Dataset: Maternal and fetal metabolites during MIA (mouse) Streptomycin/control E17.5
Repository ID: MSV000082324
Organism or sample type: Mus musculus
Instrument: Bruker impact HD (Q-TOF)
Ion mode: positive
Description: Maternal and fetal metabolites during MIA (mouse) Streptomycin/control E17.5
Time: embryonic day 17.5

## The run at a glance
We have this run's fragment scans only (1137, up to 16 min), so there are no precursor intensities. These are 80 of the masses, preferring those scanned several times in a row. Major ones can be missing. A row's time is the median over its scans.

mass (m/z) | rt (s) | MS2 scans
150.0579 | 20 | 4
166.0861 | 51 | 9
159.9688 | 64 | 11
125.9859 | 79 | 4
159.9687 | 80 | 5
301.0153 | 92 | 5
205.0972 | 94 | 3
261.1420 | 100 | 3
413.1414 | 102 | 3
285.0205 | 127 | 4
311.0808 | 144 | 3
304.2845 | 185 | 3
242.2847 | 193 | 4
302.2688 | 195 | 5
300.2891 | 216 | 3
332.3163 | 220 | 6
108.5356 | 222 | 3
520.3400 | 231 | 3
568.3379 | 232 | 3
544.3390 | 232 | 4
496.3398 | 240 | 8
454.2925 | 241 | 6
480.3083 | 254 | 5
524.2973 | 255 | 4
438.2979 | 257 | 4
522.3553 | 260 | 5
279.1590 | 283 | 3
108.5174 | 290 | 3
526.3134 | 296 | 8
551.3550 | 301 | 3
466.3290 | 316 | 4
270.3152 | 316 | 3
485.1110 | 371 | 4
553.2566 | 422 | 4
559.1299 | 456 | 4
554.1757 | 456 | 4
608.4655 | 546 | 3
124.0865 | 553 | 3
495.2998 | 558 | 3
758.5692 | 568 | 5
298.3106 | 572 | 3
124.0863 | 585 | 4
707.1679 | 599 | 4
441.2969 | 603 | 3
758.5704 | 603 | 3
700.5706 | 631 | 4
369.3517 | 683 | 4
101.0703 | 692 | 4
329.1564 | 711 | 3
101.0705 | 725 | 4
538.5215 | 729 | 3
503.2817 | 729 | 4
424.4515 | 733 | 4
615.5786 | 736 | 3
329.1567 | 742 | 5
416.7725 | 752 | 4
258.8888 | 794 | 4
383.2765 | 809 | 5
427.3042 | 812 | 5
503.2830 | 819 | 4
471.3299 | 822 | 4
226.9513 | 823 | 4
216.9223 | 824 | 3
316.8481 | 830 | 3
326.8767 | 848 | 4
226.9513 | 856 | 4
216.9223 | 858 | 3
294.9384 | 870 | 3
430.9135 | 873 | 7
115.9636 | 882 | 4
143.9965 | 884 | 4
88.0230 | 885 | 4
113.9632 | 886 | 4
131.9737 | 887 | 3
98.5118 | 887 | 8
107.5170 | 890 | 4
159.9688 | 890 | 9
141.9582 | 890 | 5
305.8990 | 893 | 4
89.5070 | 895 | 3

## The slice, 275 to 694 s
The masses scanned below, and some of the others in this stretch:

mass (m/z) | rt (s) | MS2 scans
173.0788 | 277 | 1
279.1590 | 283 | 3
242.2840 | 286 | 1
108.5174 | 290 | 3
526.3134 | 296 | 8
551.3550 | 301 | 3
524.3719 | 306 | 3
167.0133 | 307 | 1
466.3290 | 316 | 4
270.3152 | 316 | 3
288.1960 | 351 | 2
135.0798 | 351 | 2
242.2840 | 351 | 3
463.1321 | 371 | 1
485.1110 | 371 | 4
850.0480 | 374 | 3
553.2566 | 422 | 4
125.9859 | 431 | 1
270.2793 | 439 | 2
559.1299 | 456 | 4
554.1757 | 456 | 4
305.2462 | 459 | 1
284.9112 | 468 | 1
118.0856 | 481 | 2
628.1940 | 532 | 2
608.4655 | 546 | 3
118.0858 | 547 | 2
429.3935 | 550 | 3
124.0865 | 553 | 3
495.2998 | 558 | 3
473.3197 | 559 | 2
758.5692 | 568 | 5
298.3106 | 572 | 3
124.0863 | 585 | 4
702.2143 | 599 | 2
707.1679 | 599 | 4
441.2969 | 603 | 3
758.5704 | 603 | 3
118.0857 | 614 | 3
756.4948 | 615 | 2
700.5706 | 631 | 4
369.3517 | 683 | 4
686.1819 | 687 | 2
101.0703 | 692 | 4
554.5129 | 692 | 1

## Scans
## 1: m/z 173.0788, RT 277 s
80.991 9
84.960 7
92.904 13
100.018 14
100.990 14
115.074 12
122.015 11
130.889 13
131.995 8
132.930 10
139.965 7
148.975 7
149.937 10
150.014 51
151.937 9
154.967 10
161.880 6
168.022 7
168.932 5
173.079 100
Ion formula probably C6H14NaO4+. This spectrum alone may not be enough to confirm it.

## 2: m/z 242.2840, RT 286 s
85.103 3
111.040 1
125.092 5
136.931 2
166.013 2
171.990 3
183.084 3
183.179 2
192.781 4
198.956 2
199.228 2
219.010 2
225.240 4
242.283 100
Ion formula probably C16H36N+.

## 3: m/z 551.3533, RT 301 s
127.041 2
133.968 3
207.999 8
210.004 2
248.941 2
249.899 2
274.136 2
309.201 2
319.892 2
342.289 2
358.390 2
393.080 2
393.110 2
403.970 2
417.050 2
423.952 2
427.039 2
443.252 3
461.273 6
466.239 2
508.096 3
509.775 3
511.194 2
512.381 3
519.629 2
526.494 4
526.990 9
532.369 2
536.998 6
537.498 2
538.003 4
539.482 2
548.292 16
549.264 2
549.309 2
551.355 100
Ion formula probably C29H52NaO8+. This ion alone may not settle the call.

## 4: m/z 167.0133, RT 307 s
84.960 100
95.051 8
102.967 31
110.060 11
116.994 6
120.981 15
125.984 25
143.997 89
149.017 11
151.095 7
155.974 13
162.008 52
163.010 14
Likely inorganic or metal-containing ion.

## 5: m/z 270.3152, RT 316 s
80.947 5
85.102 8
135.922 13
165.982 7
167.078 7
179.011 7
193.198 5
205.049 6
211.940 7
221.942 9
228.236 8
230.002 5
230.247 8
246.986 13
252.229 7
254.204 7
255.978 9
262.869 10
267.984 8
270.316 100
Ion formula C18H40N+; adduct and structure open. A better scan would help confirm this.

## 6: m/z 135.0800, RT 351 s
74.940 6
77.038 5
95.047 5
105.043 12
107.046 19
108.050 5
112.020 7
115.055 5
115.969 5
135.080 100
Ion formula probably C9H11O+.

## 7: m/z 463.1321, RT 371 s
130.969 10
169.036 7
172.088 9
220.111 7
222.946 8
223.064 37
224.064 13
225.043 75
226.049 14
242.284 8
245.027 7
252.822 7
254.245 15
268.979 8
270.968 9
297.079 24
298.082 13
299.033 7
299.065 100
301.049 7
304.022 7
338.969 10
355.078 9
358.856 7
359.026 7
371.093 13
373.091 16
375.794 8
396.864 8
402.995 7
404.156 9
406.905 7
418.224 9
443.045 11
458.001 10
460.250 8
No formula scored well. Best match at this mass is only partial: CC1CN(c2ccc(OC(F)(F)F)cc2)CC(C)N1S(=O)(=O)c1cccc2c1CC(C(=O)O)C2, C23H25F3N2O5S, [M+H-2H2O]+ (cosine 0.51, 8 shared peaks).

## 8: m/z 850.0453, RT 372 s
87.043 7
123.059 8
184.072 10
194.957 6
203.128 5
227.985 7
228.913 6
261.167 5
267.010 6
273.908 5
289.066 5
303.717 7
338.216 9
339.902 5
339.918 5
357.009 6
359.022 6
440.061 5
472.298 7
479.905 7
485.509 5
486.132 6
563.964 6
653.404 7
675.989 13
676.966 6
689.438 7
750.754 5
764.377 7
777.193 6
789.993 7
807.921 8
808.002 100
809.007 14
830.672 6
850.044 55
Losses from the precursor: C3H6 to 808.002. No formula scored well. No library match.

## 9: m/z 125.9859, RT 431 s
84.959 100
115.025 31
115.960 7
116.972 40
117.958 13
Likely inorganic or metal-containing ion.

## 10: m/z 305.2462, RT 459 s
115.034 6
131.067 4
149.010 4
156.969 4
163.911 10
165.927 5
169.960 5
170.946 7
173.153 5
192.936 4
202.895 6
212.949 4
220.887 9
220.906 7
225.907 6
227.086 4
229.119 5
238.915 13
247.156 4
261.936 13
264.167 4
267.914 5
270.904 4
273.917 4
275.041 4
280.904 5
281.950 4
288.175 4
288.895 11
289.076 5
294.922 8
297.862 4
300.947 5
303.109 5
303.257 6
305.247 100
Ion formula C18H34NaO2+; adduct and structure open. This ion alone may not settle the call.

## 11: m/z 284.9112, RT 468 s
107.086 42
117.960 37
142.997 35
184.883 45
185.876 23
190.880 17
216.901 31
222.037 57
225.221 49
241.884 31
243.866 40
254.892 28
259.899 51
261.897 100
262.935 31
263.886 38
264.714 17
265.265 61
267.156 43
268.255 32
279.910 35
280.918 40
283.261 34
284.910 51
No formula scored well. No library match.

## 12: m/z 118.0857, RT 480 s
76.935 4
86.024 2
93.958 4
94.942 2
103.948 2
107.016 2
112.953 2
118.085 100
Ion formula probably C5H12NO2+. A better scan would help confirm this.

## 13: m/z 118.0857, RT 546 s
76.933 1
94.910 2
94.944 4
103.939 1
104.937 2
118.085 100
Ion formula probably C5H12NO2+.

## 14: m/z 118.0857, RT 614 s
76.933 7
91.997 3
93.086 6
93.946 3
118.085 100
Ion formula probably C5H12NO2+.

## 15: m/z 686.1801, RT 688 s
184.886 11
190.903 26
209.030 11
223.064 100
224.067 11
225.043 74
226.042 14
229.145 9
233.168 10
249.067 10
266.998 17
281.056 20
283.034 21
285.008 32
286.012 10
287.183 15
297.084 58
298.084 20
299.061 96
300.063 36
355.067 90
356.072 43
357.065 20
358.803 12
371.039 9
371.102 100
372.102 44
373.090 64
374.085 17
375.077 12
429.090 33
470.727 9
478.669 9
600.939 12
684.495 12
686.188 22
Likely siloxane background ion.

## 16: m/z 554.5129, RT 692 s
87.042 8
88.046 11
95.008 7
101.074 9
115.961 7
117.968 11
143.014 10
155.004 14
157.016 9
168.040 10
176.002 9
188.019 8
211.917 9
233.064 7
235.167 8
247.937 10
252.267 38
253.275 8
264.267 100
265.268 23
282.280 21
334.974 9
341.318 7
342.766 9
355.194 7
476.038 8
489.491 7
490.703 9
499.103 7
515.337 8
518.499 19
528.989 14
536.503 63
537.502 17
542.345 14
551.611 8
Probably Cer 34:1;O3, C34H67NO4, as [M+H]+.
Peak assignments: m/z 264.267 C18H34N+ | m/z 282.280 C18H36NO+ | m/z 536.503 C34H66NO3+ loss of H2O

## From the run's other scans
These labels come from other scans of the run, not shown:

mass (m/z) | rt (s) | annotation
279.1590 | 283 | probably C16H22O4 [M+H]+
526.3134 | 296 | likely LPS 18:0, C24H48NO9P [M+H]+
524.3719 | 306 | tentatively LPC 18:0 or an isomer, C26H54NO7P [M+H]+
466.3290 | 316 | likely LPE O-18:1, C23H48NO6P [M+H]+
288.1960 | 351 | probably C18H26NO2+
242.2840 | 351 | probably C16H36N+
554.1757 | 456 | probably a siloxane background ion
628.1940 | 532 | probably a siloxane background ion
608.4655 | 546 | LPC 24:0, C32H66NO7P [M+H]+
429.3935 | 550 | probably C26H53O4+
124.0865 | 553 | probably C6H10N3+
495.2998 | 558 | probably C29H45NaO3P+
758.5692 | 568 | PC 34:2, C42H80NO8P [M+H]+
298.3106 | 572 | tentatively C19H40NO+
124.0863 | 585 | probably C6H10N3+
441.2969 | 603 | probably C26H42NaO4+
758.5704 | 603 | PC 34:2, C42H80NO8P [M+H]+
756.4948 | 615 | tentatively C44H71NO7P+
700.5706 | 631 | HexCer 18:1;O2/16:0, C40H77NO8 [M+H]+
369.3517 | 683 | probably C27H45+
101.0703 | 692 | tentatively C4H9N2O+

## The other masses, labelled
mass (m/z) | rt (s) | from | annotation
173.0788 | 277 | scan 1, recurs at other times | tentatively C6H14NaO4+ (perhaps background, or a peak's tail)
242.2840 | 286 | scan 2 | tentatively C16H36N+
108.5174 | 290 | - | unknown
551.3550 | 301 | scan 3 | tentatively C29H52NaO8+
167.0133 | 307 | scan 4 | probably an inorganic or metal-containing ion
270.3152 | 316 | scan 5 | probably C18H40N+
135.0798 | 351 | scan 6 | tentatively C9H11O+
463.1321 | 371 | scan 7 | unknown
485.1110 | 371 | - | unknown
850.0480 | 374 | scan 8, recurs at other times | unknown (perhaps background, or a peak's tail)
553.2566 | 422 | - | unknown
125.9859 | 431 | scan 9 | probably an inorganic or metal-containing ion
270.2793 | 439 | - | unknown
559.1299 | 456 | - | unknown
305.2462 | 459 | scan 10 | probably C18H34NaO2+
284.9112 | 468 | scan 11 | unknown
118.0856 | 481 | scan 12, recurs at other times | tentatively C5H12NO2+ (perhaps background, or a peak's tail)
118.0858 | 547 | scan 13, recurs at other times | tentatively C5H12NO2+ (perhaps background, or a peak's tail)
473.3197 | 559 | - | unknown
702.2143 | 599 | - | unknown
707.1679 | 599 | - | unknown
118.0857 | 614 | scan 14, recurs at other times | tentatively C5H12NO2+ (perhaps background, or a peak's tail)
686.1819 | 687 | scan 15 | probably a siloxane background ion
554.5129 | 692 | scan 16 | likely Cer 34:1;O3, C34H67NO4 [M+H]+